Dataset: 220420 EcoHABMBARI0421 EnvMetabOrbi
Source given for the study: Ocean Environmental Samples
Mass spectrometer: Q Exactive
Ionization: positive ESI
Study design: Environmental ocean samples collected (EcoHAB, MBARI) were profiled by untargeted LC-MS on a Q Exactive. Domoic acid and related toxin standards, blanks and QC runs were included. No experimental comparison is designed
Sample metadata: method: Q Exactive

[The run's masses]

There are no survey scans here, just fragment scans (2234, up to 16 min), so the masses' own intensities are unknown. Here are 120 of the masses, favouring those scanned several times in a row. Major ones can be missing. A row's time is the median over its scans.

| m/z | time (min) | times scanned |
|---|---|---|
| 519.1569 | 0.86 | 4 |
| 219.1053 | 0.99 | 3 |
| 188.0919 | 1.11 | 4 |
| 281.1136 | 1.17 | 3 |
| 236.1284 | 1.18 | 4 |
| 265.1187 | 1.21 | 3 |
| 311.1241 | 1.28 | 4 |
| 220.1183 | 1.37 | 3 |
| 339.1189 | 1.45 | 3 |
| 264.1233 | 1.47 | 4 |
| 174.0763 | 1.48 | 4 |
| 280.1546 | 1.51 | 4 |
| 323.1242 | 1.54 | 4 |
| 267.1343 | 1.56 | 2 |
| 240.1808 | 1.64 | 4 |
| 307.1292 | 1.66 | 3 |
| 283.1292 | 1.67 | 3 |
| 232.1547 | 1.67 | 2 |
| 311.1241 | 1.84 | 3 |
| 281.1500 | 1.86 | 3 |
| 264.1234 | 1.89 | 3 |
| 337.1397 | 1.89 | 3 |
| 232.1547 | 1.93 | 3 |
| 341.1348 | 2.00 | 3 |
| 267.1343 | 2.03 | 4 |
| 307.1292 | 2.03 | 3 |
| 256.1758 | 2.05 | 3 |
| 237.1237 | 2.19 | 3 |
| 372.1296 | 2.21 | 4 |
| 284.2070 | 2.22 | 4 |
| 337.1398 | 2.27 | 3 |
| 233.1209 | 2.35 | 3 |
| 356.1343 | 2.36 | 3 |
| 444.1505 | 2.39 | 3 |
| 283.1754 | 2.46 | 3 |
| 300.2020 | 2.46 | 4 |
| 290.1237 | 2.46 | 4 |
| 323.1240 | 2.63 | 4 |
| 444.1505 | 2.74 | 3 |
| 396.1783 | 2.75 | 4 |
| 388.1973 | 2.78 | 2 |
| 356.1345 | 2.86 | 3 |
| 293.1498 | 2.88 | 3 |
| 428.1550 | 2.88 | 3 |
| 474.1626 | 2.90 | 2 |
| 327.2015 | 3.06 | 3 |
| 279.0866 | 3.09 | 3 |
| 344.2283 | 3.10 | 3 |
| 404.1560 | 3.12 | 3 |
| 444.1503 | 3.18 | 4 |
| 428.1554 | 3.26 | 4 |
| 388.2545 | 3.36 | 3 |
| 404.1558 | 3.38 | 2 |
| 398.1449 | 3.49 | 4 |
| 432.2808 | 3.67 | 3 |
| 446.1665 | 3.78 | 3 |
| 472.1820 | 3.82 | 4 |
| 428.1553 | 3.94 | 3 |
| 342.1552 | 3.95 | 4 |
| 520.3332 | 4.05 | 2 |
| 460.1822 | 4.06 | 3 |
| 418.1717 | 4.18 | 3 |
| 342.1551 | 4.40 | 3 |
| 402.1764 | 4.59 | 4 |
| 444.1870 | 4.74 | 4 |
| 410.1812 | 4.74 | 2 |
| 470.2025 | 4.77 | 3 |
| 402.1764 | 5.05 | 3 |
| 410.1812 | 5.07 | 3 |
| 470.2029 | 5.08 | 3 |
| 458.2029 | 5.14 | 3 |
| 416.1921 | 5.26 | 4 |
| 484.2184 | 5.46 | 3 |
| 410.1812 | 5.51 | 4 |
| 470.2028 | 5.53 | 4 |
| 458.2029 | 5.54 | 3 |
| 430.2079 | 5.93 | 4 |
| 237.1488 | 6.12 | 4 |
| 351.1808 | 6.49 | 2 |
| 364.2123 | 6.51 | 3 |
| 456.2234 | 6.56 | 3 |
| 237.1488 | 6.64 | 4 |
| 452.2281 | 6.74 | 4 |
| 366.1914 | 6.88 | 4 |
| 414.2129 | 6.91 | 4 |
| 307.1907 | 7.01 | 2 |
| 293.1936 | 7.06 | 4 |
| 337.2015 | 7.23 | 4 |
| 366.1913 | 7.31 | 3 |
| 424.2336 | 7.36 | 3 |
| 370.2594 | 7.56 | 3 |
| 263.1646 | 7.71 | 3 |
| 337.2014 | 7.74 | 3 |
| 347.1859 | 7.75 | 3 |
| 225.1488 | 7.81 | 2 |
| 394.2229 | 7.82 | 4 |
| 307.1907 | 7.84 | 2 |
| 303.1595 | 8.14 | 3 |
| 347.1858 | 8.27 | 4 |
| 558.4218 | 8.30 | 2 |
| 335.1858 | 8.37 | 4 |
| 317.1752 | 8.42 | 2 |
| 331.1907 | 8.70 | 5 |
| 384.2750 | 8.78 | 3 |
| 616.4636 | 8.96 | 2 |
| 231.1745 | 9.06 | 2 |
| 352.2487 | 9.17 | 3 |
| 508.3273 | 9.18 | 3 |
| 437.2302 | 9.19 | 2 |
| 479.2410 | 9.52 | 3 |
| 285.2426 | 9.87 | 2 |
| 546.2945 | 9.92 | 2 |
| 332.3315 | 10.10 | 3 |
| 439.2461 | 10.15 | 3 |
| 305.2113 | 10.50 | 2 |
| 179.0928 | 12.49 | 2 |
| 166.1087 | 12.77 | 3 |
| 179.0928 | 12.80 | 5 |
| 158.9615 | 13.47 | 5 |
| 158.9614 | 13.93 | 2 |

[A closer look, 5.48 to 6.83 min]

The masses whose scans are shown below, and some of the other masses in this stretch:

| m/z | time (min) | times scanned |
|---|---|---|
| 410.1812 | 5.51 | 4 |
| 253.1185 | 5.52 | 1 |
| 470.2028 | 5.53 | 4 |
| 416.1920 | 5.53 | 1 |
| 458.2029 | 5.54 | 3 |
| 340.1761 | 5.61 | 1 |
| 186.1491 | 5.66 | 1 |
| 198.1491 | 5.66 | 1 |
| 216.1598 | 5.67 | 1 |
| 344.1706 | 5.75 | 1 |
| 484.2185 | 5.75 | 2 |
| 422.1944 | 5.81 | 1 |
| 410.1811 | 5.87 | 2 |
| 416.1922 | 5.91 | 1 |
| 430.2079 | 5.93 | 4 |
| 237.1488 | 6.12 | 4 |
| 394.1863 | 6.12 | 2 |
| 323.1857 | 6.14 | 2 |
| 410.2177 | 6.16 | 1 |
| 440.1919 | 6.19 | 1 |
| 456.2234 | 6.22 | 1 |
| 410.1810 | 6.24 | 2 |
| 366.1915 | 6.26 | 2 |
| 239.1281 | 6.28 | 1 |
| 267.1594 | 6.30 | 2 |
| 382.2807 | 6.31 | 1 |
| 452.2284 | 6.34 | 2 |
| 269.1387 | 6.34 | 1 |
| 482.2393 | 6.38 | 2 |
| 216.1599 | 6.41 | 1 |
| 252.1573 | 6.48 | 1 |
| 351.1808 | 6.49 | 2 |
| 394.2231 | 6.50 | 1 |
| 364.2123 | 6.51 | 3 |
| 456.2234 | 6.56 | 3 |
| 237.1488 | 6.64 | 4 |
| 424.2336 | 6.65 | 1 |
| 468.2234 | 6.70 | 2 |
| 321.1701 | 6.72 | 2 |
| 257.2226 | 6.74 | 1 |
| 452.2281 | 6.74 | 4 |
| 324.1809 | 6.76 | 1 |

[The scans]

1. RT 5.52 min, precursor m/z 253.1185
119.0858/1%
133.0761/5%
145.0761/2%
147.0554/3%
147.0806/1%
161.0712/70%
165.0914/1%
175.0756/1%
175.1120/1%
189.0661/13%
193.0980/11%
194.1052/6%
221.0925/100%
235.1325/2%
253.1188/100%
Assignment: C12H17N2O4+; most likely C12H16N2O4 as [M+H]+. No structure assigned.
Ranked candidates for C12H16N2O4 [M+H]+:
  0.11 methyl 3-[5-(3-methoxy-3-oxopropyl)pyrazin-2-yl]propanoate, COC(=O)CCc1cnc(CCC(=O)OC)cn1
  0.89 other
Assigned peaks:
  133.0761 = C8H9N2+
  161.0712 = C9H9N2O+ (C3H8O3 lost)
  189.0661 = C10H9N2O2+
  193.0980 = C10H13N2O2+ (C2H4O2 lost)
  221.0925 = C11H13N2O3+ (CH4O lost)
  253.1188 = C12H17N2O4+ (precursor)

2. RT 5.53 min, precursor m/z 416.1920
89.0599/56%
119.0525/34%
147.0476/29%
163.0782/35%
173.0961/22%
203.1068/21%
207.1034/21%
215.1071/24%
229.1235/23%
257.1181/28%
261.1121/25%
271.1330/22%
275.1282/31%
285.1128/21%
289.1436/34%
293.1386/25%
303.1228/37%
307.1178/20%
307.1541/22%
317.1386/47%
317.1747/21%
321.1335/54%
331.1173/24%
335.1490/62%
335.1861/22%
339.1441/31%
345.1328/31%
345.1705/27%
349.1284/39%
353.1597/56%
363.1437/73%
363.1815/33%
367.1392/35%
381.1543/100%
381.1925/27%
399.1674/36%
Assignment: C19H30NO9+; most likely C19H26O9 as [M+NH4]+. No structure assigned.
Assigned peaks:
  89.0599 = C4H9O2+
  173.0961 = C12H13O+
  203.1068 = C13H15O2+
  215.1071 = C14H15O2+
  257.1181 = C16H17O3+
  271.1330 = C17H19O3+
  275.1282 = C16H19O4+
  285.1128 = C17H17O4+
  289.1436 = C17H21O4+
  293.1386 = C16H21O5+
  303.1228 = C17H19O5+
  307.1178 = C16H19O6+
  307.1541 = C17H23O5+
  317.1386 = C18H21O5+
  321.1335 = C17H21O6+
  331.1173 = C18H19O6+
  335.1490 = C18H23O6+
  339.1441 = C17H23O7+ (C2H7NO2 lost)
  345.1328 = C19H21O6+
  349.1284 = C18H21O7+
  353.1597 = C18H25O7+ (CH5NO2 lost)
  363.1437 = C19H23O7+ (2 H2O + NH3 lost)
  367.1392 = C18H23O8+
  381.1543 = C19H25O8+ (H2O + NH3 lost)

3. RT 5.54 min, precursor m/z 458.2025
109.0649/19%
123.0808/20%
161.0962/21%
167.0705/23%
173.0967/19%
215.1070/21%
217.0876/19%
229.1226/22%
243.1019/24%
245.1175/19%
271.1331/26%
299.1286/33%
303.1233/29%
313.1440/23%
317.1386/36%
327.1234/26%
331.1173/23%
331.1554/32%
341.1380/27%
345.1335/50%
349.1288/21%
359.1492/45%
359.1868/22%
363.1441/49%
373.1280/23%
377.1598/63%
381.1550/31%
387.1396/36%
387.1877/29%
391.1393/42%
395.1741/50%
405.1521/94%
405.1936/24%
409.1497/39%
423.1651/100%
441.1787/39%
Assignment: C21H32NO10+; most likely C21H28O10 as [M+NH4]+. No structure assigned.
Assigned peaks:
  109.0649 = C7H9O+
  123.0808 = C8H11O+
  161.0962 = C11H13O+
  167.0705 = C9H11O3+
  173.0967 = C12H13O+
  215.1070 = C14H15O2+
  229.1226 = C15H17O2+
  243.1019 = C15H15O3+
  245.1175 = C15H17O3+
  299.1286 = C18H19O4+
  313.1440 = C19H21O4+
  317.1386 = C18H21O5+
  327.1234 = C19H19O5+
  331.1173 = C18H19O6+
  331.1554 = C19H23O5+
  341.1380 = C20H21O5+
  345.1335 = C19H21O6+
  349.1288 = C18H21O7+
  359.1492 = C20H23O6+
  363.1441 = C19H23O7+
  373.1280 = C20H21O7+
  377.1598 = C20H25O7+
  381.1550 = C19H25O8+ (C2H7NO2 lost)
  391.1393 = C20H23O8+
  409.1497 = C20H25O9+
  423.1651 = C21H27O9+ (H2O + NH3 lost)

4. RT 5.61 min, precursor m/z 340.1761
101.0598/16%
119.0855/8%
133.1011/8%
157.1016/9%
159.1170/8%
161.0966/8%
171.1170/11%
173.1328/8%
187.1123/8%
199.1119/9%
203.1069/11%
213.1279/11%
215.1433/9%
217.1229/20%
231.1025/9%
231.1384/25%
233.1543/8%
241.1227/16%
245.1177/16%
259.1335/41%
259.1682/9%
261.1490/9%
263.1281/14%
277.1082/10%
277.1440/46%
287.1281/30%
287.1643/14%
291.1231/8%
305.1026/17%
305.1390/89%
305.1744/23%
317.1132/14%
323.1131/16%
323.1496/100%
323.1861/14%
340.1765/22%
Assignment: C17H26NO6+; most likely C17H22O6 as [M+NH4]+. No structure assigned.
Assigned peaks:
  101.0598 = C5H9O2+
  119.0855 = C9H11+
  133.1011 = C10H13+
  157.1016 = C12H13+
  159.1170 = C12H15+
  161.0966 = C11H13O+
  171.1170 = C13H15+
  173.1328 = C13H17+
  187.1123 = C13H15O+
  199.1119 = C14H15O+
  203.1069 = C13H15O2+
  213.1279 = C15H17O+
  215.1433 = C15H19O+
  217.1229 = C14H17O2+
  231.1025 = C14H15O3+
  231.1384 = C15H19O2+
  233.1543 = C15H21O2+
  241.1227 = C16H17O2+
  245.1177 = C15H17O3+
  259.1335 = C16H19O3+
  261.1490 = C16H21O3+ (CH5NO3 lost)
  263.1281 = C15H19O4+ (C2H7NO2 lost)
  277.1082 = C15H17O5+
  277.1440 = C16H21O4+ (CH5NO2 lost)
  287.1281 = C17H19O4+ (2 H2O + NH3 lost)
  291.1231 = C16H19O5+
  305.1390 = C17H21O5+ (H2O + NH3 lost)
  323.1496 = C17H23O6+ (NH3 lost)
  340.1765 = C17H26NO6+ (precursor)

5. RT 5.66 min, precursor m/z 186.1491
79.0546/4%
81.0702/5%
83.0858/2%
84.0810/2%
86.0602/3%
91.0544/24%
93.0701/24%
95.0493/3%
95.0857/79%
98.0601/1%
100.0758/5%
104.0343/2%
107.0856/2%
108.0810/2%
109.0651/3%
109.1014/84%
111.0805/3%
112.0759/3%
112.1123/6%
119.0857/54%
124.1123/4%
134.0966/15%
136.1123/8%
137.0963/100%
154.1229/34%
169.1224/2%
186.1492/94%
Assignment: Composition C10H20NO2+; not identified further.
Assigned peaks:
  81.0702 = C6H9+
  91.0544 = C7H7+
  93.0701 = C7H9+
  95.0857 = C7H11+ (C3H9NO2 lost)
  100.0758 = C5H10NO+ (C5H10O lost)
  109.1014 = C8H13+ (C2H7NO2 lost)
  112.1123 = C7H14N+ (C3H6O2 lost)
  119.0857 = C9H11+
  134.0966 = C9H12N+
  136.1123 = C9H14N+
  137.0963 = C9H13O+
  154.1229 = C9H16NO+ (CH4O lost)
  186.1492 = C10H20NO2+ (precursor)

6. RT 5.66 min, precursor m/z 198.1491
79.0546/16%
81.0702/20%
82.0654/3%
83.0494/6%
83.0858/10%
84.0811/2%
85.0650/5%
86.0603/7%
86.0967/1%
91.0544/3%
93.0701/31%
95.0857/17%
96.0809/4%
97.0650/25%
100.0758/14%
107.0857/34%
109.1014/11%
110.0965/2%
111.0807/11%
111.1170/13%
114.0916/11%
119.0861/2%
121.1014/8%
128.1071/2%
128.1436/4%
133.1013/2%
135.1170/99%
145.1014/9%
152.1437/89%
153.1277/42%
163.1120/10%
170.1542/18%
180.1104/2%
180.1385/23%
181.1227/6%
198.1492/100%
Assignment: Composition C11H20NO2+; not identified further.
Assigned peaks:
  79.0546 = C6H7+
  81.0702 = C6H9+
  83.0494 = C5H7O+
  83.0858 = C6H11+
  85.0650 = C5H9O+
  86.0603 = C4H8NO+
  93.0701 = C7H9+
  95.0857 = C7H11+
  97.0650 = C6H9O+
  100.0758 = C5H10NO+ (C6H10O lost)
  107.0857 = C8H11+ (C3H9NO2 lost)
  109.1014 = C8H13+ (C3H7NO2 lost)
  111.0807 = C7H11O+ (C4H9NO lost)
  111.1170 = C8H15+ (C3H5NO2 lost)
  114.0916 = C6H12NO+ (C5H8O lost)
  121.1014 = C9H13+ (C2H7NO2 lost)
  128.1436 = C8H18N+ (C3H2O2 lost)
  135.1170 = C10H15+ (CH5NO2 lost)
  145.1014 = C11H13+ (2 H2O + NH3 lost)
  152.1437 = C10H18N+ (CH2O2 lost)
  153.1277 = C10H17O+ (CH3NO lost)
  163.1120 = C11H15O+ (H2O + NH3 lost)
  170.1542 = C10H20NO+ (CO lost)
  180.1385 = C11H18NO+ (H2O lost)
  181.1227 = C11H17O2+ (NH3 lost)
  198.1492 = C11H20NO2+ (precursor)

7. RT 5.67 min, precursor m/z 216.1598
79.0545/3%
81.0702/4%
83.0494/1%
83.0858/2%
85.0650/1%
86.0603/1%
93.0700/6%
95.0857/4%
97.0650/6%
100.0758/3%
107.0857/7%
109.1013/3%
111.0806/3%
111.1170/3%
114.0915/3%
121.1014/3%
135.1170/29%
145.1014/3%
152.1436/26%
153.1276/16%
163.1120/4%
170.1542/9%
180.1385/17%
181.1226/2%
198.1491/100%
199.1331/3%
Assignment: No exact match. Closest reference: a known compound, CCCC(C)CC(CN)CC(=O)O ([M+H]+ 188.1645), shifted by +27.9949 (+CO). Formula C11H21NO3, [M+H]+. The scaffold is a hypothesis.
Assigned peaks:
  79.0545 = C6H7+
  81.0702 = C6H9+
  83.0494 = C5H7O+
  83.0858 = C6H11+
  85.0650 = C5H9O+
  93.0700 = C7H9+
  95.0857 = C7H11+
  97.0650 = C6H9O+
  100.0758 = C5H10NO+
  107.0857 = C8H11+
  109.1013 = C8H13+
  111.0806 = C7H11O+
  111.1170 = C8H15+
  135.1170 = C10H15+
  152.1436 = C10H18N+ (CH2O2 + H2O lost)
  153.1276 = C10H17O+ (CH5NO2 lost)
  163.1120 = C11H15O+ (2 H2O + NH3 lost)
  170.1542 = C10H20NO+ (CH2O2 lost)
  180.1385 = C11H18NO+ (2 H2O lost)
  181.1226 = C11H17O2+ (H2O + NH3 lost)
  198.1491 = C11H20NO2+ (H2O lost)
  199.1331 = C11H19O3+ (NH3 lost)

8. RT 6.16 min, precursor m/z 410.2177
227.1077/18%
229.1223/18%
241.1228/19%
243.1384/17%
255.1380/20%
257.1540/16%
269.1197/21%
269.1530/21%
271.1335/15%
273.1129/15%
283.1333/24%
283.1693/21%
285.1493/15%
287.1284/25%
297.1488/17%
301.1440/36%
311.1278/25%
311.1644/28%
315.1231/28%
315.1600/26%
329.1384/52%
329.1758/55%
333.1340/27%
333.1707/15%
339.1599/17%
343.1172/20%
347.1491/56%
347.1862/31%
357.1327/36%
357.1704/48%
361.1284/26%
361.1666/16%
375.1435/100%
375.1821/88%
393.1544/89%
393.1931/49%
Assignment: C21H32NO7+; most likely C21H28O7 as [M+NH4]+. No structure assigned.
Assigned peaks:
  229.1223 = C15H17O2+
  243.1384 = C16H19O2+
  257.1540 = C17H21O2+
  283.1333 = C18H19O3+
  283.1693 = C19H23O2+
  285.1493 = C18H21O3+
  297.1488 = C19H21O3+
  301.1440 = C18H21O4+
  311.1278 = C19H19O4+
  311.1644 = C20H23O3+
  315.1231 = C18H19O5+
  315.1600 = C19H23O4+
  329.1384 = C19H21O5+
  329.1758 = C20H25O4+
  333.1340 = C18H21O6+
  333.1707 = C19H25O5+ (C2H7NO2 lost)
  339.1599 = C21H23O4+
  347.1491 = C19H23O6+
  347.1862 = C20H27O5+ (CH5NO2 lost)
  357.1704 = C21H25O5+ (2 H2O + NH3 lost)

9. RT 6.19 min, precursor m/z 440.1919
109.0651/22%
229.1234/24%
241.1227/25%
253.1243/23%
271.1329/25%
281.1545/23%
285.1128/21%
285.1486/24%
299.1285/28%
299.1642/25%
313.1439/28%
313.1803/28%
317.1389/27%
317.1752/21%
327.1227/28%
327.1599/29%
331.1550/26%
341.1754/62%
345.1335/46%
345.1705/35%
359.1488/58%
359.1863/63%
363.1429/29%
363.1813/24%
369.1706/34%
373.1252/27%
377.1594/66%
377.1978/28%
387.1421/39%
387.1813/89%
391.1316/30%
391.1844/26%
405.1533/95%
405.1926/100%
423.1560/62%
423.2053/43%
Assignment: C21H30NO9+; most likely C21H26O9 as [M+NH4]+. No structure assigned.
Assigned peaks:
  109.0651 = C7H9O+
  229.1234 = C15H17O2+
  241.1227 = C16H17O2+
  271.1329 = C17H19O3+
  281.1545 = C19H21O2+
  285.1486 = C18H21O3+
  299.1285 = C18H19O4+
  299.1642 = C19H23O3+
  313.1439 = C19H21O4+
  313.1803 = C20H25O3+
  317.1389 = C18H21O5+
  317.1752 = C19H25O4+
  327.1227 = C19H19O5+
  327.1599 = C20H23O4+
  331.1550 = C19H23O5+
  345.1335 = C19H21O6+
  345.1705 = C20H25O5+ (CH5NO4 lost)
  359.1488 = C20H23O6+
  363.1813 = C20H27O6+ (CH3NO3 lost)
  377.1594 = C20H25O7+ (CH5NO2 lost)

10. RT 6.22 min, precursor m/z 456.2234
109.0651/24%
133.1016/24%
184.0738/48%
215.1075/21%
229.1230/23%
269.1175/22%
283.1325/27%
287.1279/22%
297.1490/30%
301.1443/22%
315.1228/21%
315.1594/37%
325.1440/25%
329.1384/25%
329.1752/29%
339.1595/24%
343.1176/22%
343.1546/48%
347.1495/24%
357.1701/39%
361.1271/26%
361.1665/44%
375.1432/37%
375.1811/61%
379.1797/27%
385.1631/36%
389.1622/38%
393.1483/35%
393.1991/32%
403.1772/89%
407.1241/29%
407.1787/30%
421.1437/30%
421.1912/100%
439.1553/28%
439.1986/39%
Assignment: Fragments with one fitting formula: 133.1016 C10H13+, 109.0651 C7H9O+. No confident formula. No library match.

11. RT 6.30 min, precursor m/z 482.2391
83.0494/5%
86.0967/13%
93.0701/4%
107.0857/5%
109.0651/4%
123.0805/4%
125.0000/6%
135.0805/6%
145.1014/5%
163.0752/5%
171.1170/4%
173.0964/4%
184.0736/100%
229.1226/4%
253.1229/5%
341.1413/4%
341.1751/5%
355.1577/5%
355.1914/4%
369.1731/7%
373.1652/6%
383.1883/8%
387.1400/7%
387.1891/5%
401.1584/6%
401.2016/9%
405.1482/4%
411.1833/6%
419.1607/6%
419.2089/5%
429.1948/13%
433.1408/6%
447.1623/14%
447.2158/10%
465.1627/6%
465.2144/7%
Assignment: Fragments with one fitting formula: 135.0805 C9H11O+, 86.0967 C5H12N+. No confident formula. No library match.

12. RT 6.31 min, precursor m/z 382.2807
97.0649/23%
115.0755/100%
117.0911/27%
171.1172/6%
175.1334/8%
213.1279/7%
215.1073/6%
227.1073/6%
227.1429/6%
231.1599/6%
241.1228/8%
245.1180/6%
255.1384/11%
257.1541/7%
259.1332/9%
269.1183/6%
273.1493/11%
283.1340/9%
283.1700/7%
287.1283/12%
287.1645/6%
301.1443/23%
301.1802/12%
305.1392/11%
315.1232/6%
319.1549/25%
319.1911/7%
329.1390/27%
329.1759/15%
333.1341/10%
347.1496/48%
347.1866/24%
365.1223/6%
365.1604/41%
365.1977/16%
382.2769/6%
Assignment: C18H40NO7+; most likely C18H36O7 as [M+NH4]+. No structure assigned. Some main peaks are unassigned, so the spectrum may be mixed.

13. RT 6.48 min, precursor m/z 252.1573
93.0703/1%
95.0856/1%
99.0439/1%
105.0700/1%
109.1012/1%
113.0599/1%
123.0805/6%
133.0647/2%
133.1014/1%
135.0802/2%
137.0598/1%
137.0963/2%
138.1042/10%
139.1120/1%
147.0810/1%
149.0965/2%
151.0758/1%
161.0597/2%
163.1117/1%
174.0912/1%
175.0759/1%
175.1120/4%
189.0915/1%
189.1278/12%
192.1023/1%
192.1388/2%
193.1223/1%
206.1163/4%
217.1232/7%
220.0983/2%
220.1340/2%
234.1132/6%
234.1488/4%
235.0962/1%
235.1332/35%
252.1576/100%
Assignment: Composition C12H23NNaO3+; not identified further. This ion alone may not settle the call.

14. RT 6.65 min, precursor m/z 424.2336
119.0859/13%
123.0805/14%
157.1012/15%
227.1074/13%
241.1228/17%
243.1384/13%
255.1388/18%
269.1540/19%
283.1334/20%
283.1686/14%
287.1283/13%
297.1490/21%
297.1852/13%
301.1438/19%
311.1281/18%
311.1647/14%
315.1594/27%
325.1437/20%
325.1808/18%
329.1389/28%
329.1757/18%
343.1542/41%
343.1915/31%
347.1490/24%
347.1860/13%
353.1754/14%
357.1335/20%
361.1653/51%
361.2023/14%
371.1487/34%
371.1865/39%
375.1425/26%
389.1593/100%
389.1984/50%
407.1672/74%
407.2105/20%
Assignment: C22H34NO7+; most likely C22H30O7 as [M+NH4]+. No structure assigned.
Assigned peaks:
  119.0859 = C9H11+
  123.0805 = C8H11O+
  157.1012 = C12H13+
  227.1074 = C15H15O2+
  243.1384 = C16H19O2+
  297.1490 = C19H21O3+
  297.1852 = C20H25O2+
  311.1281 = C19H19O4+
  311.1647 = C20H23O3+
  315.1594 = C19H23O4+
  325.1437 = C20H21O4+
  325.1808 = C21H25O3+
  329.1389 = C19H21O5+
  329.1757 = C20H25O4+
  343.1542 = C20H23O5+
  343.1915 = C21H27O4+
  347.1490 = C19H23O6+
  347.1860 = C20H27O5+ (C2H7NO2 lost)
  353.1754 = C22H25O4+
  361.1653 = C20H25O6+
  361.2023 = C21H29O5+ (CH5NO2 lost)
  371.1865 = C22H27O5+ (2 H2O + NH3 lost)

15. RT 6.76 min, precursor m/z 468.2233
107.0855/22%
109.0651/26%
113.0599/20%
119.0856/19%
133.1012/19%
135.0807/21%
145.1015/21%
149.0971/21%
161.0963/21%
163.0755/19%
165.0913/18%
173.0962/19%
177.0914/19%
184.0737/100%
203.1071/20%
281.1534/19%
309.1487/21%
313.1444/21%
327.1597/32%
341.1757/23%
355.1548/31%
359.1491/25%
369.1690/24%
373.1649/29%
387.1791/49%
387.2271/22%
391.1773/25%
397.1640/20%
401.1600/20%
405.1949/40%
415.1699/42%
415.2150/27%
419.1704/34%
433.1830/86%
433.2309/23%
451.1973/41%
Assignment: Mass differences fit NH3 to 451.1973. Fragments with one fitting formula: 165.0913 C10H13O2+, 145.1015 C11H13+, 135.0807 C9H11O+, 133.1012 C10H13+, 119.0856 C9H11+, 113.0599 C6H9O2+, 109.0651 C7H9O+, 107.0855 C8H11+. No confident formula. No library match.

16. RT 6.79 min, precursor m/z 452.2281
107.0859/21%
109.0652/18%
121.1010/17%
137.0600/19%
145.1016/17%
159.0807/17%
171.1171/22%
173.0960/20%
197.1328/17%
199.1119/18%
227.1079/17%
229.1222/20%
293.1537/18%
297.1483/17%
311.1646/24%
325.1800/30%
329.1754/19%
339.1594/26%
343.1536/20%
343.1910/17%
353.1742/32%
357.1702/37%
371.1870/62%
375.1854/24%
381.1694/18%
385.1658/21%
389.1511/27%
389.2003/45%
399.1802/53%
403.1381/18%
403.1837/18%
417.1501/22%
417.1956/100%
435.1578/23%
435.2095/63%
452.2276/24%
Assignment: C23H34NO8+; most likely C23H30O8 as [M+NH4]+. No structure assigned.
Assigned peaks:
  107.0859 = C8H11+
  109.0652 = C7H9O+
  121.1010 = C9H13+
  137.0600 = C8H9O2+
  145.1016 = C11H13+
  159.0807 = C11H11O+
  171.1171 = C13H15+
  173.0960 = C12H13O+
  197.1328 = C15H17+
  199.1119 = C14H15O+
  227.1079 = C15H15O2+
  229.1222 = C15H17O2+
  293.1537 = C20H21O2+
  311.1646 = C20H23O3+
  325.1800 = C21H25O3+
  329.1754 = C20H25O4+
  339.1594 = C21H23O4+
  343.1536 = C20H23O5+
  343.1910 = C21H27O4+
  353.1742 = C22H25O4+
  357.1702 = C21H25O5+
  371.1870 = C22H27O5+
  381.1694 = C23H25O5+
  385.1658 = C22H25O6+
  399.1802 = C23H27O6+ (2 H2O + NH3 lost)
  452.2276 = C23H34NO8+ (precursor)

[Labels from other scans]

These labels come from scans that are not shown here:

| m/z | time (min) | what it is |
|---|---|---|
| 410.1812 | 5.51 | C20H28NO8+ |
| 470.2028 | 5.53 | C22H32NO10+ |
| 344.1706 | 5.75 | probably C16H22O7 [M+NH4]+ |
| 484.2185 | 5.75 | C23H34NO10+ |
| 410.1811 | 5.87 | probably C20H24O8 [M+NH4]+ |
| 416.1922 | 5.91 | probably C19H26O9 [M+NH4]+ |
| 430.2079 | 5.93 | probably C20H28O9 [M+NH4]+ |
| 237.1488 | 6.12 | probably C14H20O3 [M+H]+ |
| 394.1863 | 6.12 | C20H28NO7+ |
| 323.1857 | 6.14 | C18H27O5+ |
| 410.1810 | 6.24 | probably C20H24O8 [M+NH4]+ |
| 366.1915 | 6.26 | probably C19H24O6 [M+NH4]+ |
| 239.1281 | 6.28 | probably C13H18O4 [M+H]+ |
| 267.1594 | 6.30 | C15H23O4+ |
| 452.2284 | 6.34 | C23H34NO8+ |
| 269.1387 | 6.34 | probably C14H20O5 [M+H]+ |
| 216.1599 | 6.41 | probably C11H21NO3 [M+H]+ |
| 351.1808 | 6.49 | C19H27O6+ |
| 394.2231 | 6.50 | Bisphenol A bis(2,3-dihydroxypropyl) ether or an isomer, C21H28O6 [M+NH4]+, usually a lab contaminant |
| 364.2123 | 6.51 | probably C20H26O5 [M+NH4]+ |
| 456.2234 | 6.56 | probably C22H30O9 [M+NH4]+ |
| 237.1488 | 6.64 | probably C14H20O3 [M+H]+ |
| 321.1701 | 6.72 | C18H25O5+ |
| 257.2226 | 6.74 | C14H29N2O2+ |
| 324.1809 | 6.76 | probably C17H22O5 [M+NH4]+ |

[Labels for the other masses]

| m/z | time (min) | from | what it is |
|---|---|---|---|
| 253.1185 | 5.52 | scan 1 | probably C12H16N2O4 [M+H]+ |
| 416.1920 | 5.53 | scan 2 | probably C19H26O9 [M+NH4]+ |
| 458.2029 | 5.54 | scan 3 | probably C21H28O10 [M+NH4]+ |
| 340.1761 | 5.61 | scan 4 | probably C17H22O6 [M+NH4]+ |
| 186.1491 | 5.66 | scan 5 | C10H20NO2+ |
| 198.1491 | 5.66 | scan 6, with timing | probably [M+H-H2O]+ of the molecule that gives 216.1598 (C11H21NO3) |
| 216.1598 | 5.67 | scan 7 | probably C11H21NO3 [M+H]+ |
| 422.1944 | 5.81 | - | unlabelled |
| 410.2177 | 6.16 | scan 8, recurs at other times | probably C21H28O7 [M+NH4]+ (perhaps background, or a peak's tail) |
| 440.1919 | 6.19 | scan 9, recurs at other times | probably C21H26O9 [M+NH4]+ (perhaps background, or a peak's tail) |
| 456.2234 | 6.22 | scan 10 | unlabelled |
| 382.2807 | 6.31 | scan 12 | probably C18H36O7 [M+NH4]+ (the spectrum may be mixed) |
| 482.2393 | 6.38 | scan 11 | unlabelled |
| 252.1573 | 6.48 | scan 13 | probably C12H23NNaO3+ |
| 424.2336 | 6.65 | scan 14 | probably C22H30O7 [M+NH4]+ |
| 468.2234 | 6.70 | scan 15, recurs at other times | unlabelled (perhaps background, or a peak's tail) |
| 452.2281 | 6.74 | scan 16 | probably C23H30O8 [M+NH4]+ |

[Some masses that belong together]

- At 5.67 min, 2 masses probably come from one molecule, C11H21NO3: 216.1598 [M+H]+ and 198.1491 [M+H-H2O]+.